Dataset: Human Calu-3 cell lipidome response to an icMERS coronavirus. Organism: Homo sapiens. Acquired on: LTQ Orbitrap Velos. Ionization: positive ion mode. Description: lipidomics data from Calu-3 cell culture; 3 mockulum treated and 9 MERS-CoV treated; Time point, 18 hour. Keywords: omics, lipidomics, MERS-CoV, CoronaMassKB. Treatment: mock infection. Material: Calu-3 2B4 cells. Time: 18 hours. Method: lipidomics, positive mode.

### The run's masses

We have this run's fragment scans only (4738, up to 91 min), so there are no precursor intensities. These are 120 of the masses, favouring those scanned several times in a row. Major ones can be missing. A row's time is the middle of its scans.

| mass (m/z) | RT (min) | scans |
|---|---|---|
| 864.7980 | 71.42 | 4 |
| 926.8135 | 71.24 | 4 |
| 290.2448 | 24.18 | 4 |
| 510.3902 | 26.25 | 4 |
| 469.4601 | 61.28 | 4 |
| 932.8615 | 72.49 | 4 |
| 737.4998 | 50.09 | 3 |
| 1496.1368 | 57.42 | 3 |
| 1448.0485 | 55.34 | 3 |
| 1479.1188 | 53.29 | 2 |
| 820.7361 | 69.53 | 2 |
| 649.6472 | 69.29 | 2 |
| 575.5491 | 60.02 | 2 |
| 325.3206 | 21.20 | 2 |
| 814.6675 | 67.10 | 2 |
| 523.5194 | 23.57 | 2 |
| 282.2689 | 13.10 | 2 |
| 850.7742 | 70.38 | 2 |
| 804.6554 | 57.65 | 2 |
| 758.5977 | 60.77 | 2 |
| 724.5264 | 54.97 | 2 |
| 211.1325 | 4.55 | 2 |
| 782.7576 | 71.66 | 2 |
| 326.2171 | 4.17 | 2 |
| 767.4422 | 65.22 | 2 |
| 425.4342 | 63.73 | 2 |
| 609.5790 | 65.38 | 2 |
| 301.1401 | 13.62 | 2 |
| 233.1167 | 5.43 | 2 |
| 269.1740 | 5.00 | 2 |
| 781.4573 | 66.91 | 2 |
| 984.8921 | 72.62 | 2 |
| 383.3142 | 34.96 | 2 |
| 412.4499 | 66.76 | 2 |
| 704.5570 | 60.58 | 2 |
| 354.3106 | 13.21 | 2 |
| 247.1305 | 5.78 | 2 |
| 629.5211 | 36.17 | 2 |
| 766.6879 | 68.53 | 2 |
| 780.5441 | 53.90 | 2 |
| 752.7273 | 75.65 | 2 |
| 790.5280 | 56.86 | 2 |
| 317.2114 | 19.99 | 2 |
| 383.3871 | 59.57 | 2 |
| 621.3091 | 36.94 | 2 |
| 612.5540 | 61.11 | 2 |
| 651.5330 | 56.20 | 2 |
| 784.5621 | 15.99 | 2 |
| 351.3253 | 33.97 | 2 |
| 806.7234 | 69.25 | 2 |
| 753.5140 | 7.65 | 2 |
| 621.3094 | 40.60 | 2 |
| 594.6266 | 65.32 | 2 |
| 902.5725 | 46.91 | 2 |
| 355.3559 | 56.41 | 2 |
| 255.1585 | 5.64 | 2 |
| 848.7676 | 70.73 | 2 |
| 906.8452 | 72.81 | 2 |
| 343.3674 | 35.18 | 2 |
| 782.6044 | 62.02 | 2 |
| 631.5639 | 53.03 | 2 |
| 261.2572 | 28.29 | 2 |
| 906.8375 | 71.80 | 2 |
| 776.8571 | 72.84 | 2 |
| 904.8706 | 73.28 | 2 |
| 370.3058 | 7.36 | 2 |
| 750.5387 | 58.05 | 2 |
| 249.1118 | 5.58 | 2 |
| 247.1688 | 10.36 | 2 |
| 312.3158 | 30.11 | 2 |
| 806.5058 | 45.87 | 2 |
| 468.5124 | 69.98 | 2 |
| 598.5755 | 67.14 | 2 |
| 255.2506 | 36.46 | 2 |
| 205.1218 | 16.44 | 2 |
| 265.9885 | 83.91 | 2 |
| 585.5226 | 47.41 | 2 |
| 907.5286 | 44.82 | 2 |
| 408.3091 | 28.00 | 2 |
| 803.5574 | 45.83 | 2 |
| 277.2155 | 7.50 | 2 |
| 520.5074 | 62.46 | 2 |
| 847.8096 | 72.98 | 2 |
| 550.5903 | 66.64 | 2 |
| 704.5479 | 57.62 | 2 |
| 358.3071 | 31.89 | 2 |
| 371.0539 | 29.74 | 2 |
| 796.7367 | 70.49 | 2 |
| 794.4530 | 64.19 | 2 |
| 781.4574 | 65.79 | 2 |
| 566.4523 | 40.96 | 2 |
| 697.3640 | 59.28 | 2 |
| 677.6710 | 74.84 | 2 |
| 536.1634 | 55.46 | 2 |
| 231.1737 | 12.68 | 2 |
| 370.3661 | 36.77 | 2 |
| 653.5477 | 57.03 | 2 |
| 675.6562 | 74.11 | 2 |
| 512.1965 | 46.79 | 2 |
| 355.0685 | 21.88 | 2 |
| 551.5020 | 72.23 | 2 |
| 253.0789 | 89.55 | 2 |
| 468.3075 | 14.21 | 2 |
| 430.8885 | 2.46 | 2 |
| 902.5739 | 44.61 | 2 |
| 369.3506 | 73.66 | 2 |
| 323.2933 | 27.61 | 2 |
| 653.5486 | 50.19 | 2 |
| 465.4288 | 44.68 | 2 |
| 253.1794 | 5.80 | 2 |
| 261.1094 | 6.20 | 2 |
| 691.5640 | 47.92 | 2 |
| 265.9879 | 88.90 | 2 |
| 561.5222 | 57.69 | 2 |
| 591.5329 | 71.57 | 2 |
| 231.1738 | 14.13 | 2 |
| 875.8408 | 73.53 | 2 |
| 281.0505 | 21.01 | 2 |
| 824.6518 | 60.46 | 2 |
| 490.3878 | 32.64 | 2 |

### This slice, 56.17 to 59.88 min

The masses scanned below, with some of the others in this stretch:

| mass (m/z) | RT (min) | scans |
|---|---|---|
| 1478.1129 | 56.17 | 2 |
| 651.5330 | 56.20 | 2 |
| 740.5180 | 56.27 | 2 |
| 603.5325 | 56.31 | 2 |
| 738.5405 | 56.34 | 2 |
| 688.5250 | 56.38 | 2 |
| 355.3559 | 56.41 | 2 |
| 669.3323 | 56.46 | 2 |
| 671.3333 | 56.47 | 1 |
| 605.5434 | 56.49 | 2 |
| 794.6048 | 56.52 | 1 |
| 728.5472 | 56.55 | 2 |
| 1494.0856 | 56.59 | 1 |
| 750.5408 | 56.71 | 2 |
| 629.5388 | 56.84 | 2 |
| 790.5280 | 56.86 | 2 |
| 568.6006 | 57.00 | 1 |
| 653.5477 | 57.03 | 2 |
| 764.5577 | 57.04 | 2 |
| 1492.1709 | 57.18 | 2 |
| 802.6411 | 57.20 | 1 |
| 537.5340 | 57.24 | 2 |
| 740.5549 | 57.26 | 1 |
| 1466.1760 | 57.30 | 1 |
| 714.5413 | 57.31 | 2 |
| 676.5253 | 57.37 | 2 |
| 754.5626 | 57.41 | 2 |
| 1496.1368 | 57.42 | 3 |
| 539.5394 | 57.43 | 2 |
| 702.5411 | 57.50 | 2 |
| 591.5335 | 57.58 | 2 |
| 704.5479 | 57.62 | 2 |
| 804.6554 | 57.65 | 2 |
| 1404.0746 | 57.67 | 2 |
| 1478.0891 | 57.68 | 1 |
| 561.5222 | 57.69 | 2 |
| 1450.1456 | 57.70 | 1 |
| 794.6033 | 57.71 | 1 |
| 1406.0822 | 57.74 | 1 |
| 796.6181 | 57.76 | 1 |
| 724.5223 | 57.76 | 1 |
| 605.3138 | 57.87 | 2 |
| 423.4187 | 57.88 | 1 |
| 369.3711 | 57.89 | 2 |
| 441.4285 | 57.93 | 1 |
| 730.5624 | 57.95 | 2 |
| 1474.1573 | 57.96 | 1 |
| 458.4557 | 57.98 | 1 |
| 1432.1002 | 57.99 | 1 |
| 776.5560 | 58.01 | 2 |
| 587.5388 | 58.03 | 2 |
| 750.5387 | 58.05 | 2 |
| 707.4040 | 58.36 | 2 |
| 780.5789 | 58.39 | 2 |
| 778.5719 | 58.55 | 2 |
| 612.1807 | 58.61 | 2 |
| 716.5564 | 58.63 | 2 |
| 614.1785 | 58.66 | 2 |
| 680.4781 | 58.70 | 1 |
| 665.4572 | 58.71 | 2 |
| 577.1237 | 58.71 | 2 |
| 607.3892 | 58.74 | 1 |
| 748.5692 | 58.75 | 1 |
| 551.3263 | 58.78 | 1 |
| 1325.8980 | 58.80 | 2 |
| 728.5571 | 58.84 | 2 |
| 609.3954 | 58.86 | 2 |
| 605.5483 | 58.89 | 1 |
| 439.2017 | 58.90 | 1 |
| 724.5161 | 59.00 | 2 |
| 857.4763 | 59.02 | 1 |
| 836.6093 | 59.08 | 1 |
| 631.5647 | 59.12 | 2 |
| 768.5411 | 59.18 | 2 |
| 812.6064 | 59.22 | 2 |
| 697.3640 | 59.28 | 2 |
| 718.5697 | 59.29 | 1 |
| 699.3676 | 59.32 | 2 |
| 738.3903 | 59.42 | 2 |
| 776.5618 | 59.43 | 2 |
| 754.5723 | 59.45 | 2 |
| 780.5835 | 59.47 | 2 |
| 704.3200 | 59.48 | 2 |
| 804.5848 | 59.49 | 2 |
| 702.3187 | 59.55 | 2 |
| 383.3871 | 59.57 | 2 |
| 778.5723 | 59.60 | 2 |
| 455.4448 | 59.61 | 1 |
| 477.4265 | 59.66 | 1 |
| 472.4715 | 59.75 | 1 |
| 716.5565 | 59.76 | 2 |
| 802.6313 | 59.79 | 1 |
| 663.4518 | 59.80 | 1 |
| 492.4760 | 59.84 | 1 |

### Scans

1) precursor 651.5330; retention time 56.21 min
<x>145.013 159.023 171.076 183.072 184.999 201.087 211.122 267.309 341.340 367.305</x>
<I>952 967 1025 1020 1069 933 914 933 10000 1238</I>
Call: Ion C43H71O4+, likely [M+H-H2O]+ of C43H72O5; structure open. Estimated probability 0.88. Class: Glycerolipids. This scan alone may not settle the call.
Annotated peaks:
- 341.340 = C22H45O2+

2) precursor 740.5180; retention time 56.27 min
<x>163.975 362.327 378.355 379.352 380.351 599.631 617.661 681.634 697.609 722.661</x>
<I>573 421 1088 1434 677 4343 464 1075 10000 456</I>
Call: Ion formula C39H76NNaO8P+; adduct and structure open. This scan alone may not settle the call. Much of the strong signal is not assigned to this ion.

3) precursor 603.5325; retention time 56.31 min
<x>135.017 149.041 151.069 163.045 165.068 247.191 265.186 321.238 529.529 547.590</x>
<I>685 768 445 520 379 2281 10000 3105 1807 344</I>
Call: Ion formula C39H71O4+; adduct and structure open. This scan alone may not settle the call. Much of the strong signal is not assigned to this ion.

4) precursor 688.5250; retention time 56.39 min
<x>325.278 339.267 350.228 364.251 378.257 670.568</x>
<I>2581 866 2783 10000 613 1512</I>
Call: Ion formula C38H75NO7P+; adduct and structure open. Estimated probability 0.98. Class: Glycerophospholipids. This scan alone may not settle the call.
Annotated peaks:
- 339.267 = C24H35O+

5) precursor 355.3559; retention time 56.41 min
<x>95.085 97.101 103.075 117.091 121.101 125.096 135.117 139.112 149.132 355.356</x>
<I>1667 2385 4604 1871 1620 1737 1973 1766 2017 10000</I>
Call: Tentatively Methyl behenate, CCCCCCCCCCCCCCCCCCCCCC(=O)OC or a related isomer (C23H46O2, [M+H]+). Estimated probability 0.52. Class: Fatty Acyls.
Structure candidates for C23H46O2 [M+H]+, most likely first:
- Methyl behenate, CCCCCCCCCCCCCCCCCCCCCC(=O)OC, p=0.41
- other, p=0.59
Annotated peaks:
- 95.085 = C7H11+
- 97.101 = C7H13+
- 103.075 = C5H11O2+
- 117.091 = C6H13O2+
- 121.101 = C9H13+
- 125.096 = C8H13O+
- 135.117 = C10H15+
- 139.112 = C9H15O+
- 149.132 = C11H17+
- 355.356 = C23H47O2+ (precursor)

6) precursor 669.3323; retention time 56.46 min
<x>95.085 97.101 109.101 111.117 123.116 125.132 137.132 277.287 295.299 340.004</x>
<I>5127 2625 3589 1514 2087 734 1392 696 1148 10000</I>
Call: By mass alone: 137.132 C10H17+, 125.132 C9H17+, 123.116 C9H15+, 111.117 C8H15+, 109.101 C8H13+, 97.101 C7H13+, 95.085 C7H11+.

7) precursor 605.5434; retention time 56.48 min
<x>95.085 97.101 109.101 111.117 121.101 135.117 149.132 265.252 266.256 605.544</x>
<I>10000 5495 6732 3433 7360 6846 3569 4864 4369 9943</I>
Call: By mass alone: 149.132 C11H17+, 135.117 C10H15+, 121.101 C9H13+, 111.117 C8H15+, 109.101 C8H13+, 97.101 C7H13+, 95.085 C7H11+.

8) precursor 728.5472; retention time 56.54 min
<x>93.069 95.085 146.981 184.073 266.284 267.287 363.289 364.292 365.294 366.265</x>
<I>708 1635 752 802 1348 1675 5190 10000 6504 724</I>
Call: By mass alone: 95.085 C7H11+, 93.069 C7H9+.

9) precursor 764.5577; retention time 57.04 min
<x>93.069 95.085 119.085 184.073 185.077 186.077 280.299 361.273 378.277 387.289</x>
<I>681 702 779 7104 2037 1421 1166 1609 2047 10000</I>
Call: [M+H]+ of PC O-36:6, C44H78NO7P (rule-based lipid annotation).
Annotated peaks:
- 93.069 = C7H9+
- 95.085 = C7H11+
- 119.085 = C9H11+
- 184.073 = C5H15NO4P+
- 280.299 = C19H38N+
- 361.273 = C23H37O3+
- 378.277 = C19H41NO4P+
- 387.289 = C25H39O3+

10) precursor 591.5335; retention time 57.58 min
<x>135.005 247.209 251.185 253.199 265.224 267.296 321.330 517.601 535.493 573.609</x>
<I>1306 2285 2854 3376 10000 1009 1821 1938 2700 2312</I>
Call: Ion formula C38H71O4+; adduct and structure open. This scan alone may not settle the call. Much of the strong signal is not assigned to this ion.

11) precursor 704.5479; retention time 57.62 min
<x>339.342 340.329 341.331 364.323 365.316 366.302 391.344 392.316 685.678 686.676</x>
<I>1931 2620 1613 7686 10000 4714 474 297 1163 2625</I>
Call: Best ion formula, uncertain: C39H77NO7P+. What was isolated is the M+2 isotope of that ion.

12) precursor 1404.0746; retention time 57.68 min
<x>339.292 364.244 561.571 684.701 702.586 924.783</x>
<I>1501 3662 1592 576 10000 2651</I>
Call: Ion formula C78H153N2O14P2+; adduct and structure open. This ion alone may not settle the call. Much of the strong signal is not assigned to this ion.

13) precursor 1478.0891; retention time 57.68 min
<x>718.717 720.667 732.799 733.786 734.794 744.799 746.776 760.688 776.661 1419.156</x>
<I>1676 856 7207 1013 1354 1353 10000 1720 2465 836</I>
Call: Best ion formula, uncertain: C82H156N2NaO14P2+. This ion alone may not settle the call. Much of the strong signal is not assigned to this ion.

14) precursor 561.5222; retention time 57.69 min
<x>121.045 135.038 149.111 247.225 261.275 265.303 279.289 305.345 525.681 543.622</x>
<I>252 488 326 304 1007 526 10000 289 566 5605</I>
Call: Best ion formula, uncertain: C37H69O3+. This scan alone may not settle the call. Much of the strong signal is not assigned to this ion.

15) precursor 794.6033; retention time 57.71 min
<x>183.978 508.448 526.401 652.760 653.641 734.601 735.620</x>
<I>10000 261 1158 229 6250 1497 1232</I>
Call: Best ion formula, uncertain: C46H85NO7P+. This scan alone may not settle the call.

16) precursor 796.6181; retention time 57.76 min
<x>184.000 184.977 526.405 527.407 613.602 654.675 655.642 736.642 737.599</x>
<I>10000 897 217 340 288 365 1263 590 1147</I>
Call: Best ion formula, uncertain: C46H87NO7P+. Estimated probability 0.67.
Annotated peaks:
- 184.000 = C3H7NO6P+

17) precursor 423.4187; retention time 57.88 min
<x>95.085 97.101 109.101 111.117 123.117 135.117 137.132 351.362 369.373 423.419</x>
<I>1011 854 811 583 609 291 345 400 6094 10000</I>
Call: The ion is best explained as C28H55O2+.
Annotated peaks:
- 95.085 = C7H11+
- 97.101 = C7H13+
- 109.101 = C8H13+
- 111.117 = C8H15+
- 123.117 = C9H15+
- 135.117 = C10H15+
- 137.132 = C10H17+
- 351.362 = C24H47O+ (C4H8O lost)
- 369.373 = C24H49O2+ (C4H6 lost)
- 423.419 = C28H55O2+ (precursor)

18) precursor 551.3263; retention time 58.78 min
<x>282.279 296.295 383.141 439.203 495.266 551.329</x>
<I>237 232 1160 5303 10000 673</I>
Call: Tentatively bis(2,4-ditert-butylphenyl) phenyl phosphate, CC(C)(C)c1ccc(OP(=O)(Oc2ccccc2)Oc2ccc(C(C)(C)C)cc2C(C)(C)C)c(C(C)(C)C)c1 (C34H47O4P, [M+H]+). Estimated probability 0.54. Class: Organic phosphoric acids and derivatives.
Structure candidates for C34H47O4P [M+H]+, most likely first:
- bis(2,4-ditert-butylphenyl) phenyl phosphate, CC(C)(C)c1ccc(OP(=O)(Oc2ccccc2)Oc2ccc(C(C)(C)C)cc2C(C)(C)C)c(C(C)(C)C)c1, p=0.54
- other, p=0.46
Annotated peaks:
- 383.141 = C22H24O4P+
- 439.203 = C26H32O4P+
- 495.266 = C30H40O4P+ (C4H8 lost)
- 551.329 = C34H48O4P+ (precursor)

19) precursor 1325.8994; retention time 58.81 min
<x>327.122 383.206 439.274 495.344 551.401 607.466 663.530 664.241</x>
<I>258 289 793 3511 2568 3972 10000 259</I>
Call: Best ion formula, uncertain: C84H127O8P2+. This ion alone may not settle the call. Much of the strong signal is not assigned to this ion.

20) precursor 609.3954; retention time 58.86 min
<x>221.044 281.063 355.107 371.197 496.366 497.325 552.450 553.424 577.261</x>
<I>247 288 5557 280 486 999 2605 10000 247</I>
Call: Best ion formula, uncertain: C38H56O4P+. What was isolated is the M+2 isotope of that ion.

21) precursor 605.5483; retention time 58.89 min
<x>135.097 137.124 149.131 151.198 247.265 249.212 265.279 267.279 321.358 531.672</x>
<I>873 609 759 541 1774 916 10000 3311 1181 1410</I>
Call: Best ion formula, uncertain: C39H73O4+. Much of the strong signal is not assigned to this ion.

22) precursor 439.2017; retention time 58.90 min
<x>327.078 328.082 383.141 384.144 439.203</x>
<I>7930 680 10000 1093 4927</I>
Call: Ion C26H32O4P+, likely [M+H]+ of C26H31O4P; structure open. Estimated probability 0.78.
Annotated peaks:
- 327.078 = C18H16O4P+
- 383.141 = C22H24O4P+ (C4H8 lost)
- 439.203 = C26H32O4P+ (precursor)

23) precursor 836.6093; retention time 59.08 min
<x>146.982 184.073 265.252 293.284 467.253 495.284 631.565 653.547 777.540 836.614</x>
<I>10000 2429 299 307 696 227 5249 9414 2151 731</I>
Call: A weak lead: PC 38:2, C46H88NO8P, [M+Na]+. This scan alone may not settle the call. Estimated probability 0.56.
Annotated peaks:
- 146.982 = C2H5NaO4P+
- 467.253 = C23H41NaO6P+
- 777.540 = C43H79NaO8P+ (C3H9N lost)
- 836.614 = C46H88NNaO8P+ (precursor)

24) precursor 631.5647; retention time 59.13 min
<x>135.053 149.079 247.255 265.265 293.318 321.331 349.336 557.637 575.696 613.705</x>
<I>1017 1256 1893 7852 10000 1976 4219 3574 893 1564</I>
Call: Ion formula C41H75O4+; adduct and structure open. This scan alone may not settle the call. Much of the strong signal is not assigned to this ion.

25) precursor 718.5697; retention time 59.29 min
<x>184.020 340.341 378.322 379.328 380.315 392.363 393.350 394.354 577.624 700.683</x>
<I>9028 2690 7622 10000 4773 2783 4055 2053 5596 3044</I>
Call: Best ion formula, uncertain: C40H81NO7P+. This scan alone may not settle the call. Much of the strong signal is not assigned to this ion.

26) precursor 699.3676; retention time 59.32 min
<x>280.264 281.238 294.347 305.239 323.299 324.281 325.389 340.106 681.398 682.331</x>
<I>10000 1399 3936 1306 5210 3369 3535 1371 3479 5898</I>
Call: Not annotated.

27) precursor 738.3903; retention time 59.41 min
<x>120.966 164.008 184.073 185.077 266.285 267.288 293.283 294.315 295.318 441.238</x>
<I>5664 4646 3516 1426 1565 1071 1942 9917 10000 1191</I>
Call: No annotation.

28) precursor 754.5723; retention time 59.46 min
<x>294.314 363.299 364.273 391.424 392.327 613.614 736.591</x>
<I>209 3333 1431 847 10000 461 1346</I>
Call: Best ion formula, uncertain: C43H81NO7P+. Estimated probability 0.80. Class: Glycerophospholipids.
Annotated peaks:
- 392.327 = C21H47NO3P+

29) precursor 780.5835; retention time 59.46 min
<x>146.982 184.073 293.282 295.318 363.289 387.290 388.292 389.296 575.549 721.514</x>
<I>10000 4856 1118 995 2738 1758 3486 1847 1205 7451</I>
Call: Unknown.

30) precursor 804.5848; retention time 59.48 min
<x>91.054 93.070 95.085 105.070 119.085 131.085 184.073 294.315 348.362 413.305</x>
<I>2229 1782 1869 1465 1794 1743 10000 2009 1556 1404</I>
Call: Best ion formula, uncertain: C47H83NO7P+. This scan alone may not settle the call. Estimated probability 0.71.
Annotated peaks:
- 91.054 = C7H7+
- 93.070 = C7H9+
- 95.085 = C7H11+
- 105.070 = C8H9+
- 119.085 = C9H11+
- 131.085 = C10H11+
- 184.073 = C5H15NO4P+
- 294.315 = C20H40N+
- 348.362 = C24H46N+
- 413.305 = C27H41O3+

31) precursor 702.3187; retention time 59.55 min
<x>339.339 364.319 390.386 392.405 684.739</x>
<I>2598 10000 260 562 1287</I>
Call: Ranked ion formulas (unconfirmed): C31H54NNaO13P+, score 0.27.

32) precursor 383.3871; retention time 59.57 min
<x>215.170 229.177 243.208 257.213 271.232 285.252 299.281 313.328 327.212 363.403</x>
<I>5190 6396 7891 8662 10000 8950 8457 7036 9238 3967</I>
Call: Best ion formula, uncertain: C25H51O2+. This scan alone may not settle the call. Much of the strong signal is not assigned to this ion.

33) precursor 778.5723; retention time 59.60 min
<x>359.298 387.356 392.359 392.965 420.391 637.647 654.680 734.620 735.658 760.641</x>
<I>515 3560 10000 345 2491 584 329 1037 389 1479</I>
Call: Ion formula C45H81NO7P+; adduct and structure open. This scan alone may not settle the call.

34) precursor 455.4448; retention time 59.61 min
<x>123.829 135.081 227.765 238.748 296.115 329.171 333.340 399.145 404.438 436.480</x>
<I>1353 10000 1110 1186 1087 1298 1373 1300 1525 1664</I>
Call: Best ion formula, uncertain: C29H59O3+. This scan alone may not settle the call.

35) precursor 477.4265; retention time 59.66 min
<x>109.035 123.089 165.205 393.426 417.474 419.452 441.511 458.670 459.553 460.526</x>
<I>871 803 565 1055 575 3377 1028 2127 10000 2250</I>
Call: Best ion formula, uncertain: C29H58NaO3+. This ion alone may not settle the call.

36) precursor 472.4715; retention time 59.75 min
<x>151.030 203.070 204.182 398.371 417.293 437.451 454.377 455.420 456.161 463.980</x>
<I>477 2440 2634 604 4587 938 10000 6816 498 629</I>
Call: Best ion formula, uncertain: C29H62NO3+. This scan alone may not settle the call. Much of the strong signal is not assigned to this ion.

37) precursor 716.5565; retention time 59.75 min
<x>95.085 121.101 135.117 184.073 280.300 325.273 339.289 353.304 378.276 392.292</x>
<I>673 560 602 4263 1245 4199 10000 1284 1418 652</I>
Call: Ion C40H79NO7P+, likely [M+H]+ of C40H78NO7P; structure open. Estimated probability 0.98. Class: Glycerophospholipids.
Annotated peaks:
- 95.085 = C7H11+
- 121.101 = C9H13+
- 135.117 = C10H15+
- 184.073 = C5H15NO4P+
- 280.300 = C19H38N+
- 325.273 = C20H37O3+
- 339.289 = C21H39O3+
- 353.304 = C22H41O3+
- 378.276 = C19H41NO4P+
- 392.292 = C20H43NO4P+

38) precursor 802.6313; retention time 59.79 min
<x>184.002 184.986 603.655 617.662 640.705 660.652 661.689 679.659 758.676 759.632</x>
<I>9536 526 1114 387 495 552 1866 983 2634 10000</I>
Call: Best ion formula, uncertain: C45H89NO8P+. This scan alone may not settle the call.

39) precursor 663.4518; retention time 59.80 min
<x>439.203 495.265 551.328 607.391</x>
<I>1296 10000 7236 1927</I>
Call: [M+H]+ of C42H63O4P; probably Tris(2,4-di-tert-butylphenyl)phosphate, CC(C)(C)c1ccc(OP(=O)(Oc2ccc(C(C)(C)C)cc2C(C)(C)C)Oc2ccc(C(C)(C)C)cc2C(C)(C)C)c(C(C)(C)C)c1 or a near isomer. Estimated probability 0.75. Class: Organic phosphoric acids and derivatives.
Structure candidates for C42H63O4P [M+H]+, most likely first:
- Tris(2,4-di-tert-butylphenyl)phosphate, CC(C)(C)c1ccc(OP(=O)(Oc2ccc(C(C)(C)C)cc2C(C)(C)C)Oc2ccc(C(C)(C)C)cc2C(C)(C)C)c(C(C)(C)C)c1, p=0.40
- tris(3,5-ditert-butylphenyl) phosphate, CC(C)(C)c1cc(OP(=O)(Oc2cc(C(C)(C)C)cc(C(C)(C)C)c2)Oc2cc(C(C)(C)C)cc(C(C)(C)C)c2)cc(C(C)(C)C)c1, p=0.04
- other, p=0.56
Annotated peaks:
- 439.203 = C26H32O4P+
- 495.265 = C30H40O4P+
- 551.328 = C34H48O4P+
- 607.391 = C38H56O4P+ (C4H8 lost)

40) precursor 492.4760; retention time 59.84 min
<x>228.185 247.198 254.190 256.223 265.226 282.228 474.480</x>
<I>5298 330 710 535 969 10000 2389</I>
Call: Best ion formula, uncertain: C32H62NO2+. This scan alone may not settle the call. Much of the strong signal is not assigned to this ion.

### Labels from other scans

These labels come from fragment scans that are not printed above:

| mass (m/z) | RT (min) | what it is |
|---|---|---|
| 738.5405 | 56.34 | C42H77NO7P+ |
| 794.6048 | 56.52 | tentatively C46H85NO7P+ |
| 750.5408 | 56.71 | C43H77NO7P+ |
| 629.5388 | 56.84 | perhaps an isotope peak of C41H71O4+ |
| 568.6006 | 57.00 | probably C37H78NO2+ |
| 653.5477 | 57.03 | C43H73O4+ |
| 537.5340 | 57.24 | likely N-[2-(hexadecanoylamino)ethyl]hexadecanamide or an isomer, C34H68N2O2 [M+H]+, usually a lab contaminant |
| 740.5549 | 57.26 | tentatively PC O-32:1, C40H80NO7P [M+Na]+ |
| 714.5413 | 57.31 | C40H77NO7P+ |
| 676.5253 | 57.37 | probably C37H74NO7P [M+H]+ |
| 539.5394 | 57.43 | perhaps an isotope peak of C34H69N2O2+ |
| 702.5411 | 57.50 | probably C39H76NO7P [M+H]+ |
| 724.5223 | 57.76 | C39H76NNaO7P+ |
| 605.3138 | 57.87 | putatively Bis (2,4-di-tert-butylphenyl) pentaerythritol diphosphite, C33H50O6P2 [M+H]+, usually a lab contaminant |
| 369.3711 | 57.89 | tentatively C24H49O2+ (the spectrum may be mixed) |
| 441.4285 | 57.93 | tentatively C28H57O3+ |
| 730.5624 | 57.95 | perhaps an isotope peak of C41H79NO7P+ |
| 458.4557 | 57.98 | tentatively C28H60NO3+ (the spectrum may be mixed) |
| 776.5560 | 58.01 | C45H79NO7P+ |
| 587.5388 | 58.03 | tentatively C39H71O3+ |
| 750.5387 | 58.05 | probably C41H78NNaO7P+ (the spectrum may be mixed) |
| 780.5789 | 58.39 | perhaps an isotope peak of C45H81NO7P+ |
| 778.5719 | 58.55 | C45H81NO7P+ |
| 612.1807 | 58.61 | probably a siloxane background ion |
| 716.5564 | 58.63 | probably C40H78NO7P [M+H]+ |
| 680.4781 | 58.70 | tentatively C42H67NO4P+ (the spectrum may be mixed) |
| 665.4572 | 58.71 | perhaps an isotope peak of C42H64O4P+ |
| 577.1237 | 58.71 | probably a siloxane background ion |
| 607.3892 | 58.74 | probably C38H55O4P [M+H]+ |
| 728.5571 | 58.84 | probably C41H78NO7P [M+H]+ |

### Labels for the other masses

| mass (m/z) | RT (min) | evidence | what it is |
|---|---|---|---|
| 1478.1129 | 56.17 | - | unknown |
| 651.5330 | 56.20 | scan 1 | probably C43H72O5 [M+H-H2O]+ |
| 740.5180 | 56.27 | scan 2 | probably C39H76NNaO8P+ (the spectrum may be mixed) |
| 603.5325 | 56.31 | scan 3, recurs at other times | probably C39H71O4+ (the spectrum may be mixed) (perhaps background, or a peak's tail) |
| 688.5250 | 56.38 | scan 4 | probably C38H75NO7P+ |
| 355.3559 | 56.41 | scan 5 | tentatively Methyl behenate or an isomer, C23H46O2 [M+H]+ |
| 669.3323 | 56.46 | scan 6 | unknown |
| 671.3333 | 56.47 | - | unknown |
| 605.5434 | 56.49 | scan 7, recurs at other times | unknown (perhaps background, or a peak's tail) |
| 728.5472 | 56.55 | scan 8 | unknown |
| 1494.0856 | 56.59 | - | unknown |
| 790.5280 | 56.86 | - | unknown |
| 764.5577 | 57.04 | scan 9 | PC O-36:6, C44H78NO7P [M+H]+ |
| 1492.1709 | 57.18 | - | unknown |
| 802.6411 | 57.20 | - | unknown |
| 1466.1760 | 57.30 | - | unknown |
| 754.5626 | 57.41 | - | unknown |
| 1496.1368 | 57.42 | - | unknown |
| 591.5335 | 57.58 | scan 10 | probably C38H71O4+ (the spectrum may be mixed) |
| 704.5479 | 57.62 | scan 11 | perhaps an isotope peak of C39H77NO7P+ |
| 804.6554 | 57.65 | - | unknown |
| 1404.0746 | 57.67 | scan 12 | probably C78H153N2O14P2+ (the spectrum may be mixed) |
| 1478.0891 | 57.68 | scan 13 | tentatively C82H156N2NaO14P2+ (the spectrum may be mixed) |
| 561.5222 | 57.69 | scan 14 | tentatively C37H69O3+ (the spectrum may be mixed) |
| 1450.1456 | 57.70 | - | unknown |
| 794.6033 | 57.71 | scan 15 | tentatively C46H85NO7P+ |
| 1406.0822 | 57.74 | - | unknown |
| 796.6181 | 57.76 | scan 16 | tentatively C46H87NO7P+ |
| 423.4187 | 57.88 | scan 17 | C28H55O2+ |
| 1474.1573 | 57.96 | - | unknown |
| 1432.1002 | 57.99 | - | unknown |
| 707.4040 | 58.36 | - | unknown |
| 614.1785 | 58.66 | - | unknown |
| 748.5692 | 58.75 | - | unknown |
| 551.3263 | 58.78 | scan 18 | tentatively bis(2,4-ditert-butylphenyl) phenyl phosphate, C34H47O4P [M+H]+, usually a lab contaminant |
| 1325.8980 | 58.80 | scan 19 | tentatively C84H127O8P2+ (the spectrum may be mixed) |
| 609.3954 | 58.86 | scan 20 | perhaps an isotope peak of C38H56O4P+ |
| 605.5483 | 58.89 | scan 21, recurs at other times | tentatively C39H73O4+ (the spectrum may be mixed) (perhaps background, or a peak's tail) |
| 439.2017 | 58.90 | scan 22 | probably C26H31O4P [M+H]+ |
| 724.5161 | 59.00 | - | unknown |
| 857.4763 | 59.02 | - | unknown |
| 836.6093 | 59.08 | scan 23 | tentatively PC 38:2, C46H88NO8P [M+Na]+ |
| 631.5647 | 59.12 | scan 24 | probably C41H75O4+ (the spectrum may be mixed) |
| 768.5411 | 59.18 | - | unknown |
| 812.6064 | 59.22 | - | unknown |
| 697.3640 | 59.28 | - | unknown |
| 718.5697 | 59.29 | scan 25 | tentatively C40H81NO7P+ (the spectrum may be mixed) |
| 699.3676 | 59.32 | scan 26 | unknown |
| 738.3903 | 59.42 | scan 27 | unknown |
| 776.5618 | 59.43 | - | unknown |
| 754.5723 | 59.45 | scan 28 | tentatively C43H81NO7P+ |
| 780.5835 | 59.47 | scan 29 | unknown |
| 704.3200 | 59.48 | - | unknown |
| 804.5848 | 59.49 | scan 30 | tentatively C47H83NO7P+ |
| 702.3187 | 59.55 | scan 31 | unknown |
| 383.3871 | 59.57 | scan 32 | tentatively C25H51O2+ (the spectrum may be mixed) |
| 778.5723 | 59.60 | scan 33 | probably C45H81NO7P+ |
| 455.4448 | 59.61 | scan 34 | tentatively C29H59O3+ |
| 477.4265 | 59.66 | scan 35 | tentatively C29H58NaO3+ |
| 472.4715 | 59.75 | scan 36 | tentatively C29H62NO3+ (the spectrum may be mixed) |
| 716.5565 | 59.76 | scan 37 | probably C40H78NO7P [M+H]+ |
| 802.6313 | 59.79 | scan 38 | tentatively C45H89NO8P+ |
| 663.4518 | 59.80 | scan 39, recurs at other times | likely Tris(2,4-di-tert-butylphenyl)phosphate or an isomer, C42H63O4P [M+H]+, usually a lab contaminant (perhaps background, or a peak's tail) |
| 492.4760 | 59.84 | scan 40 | tentatively C32H62NO2+ (the spectrum may be mixed) |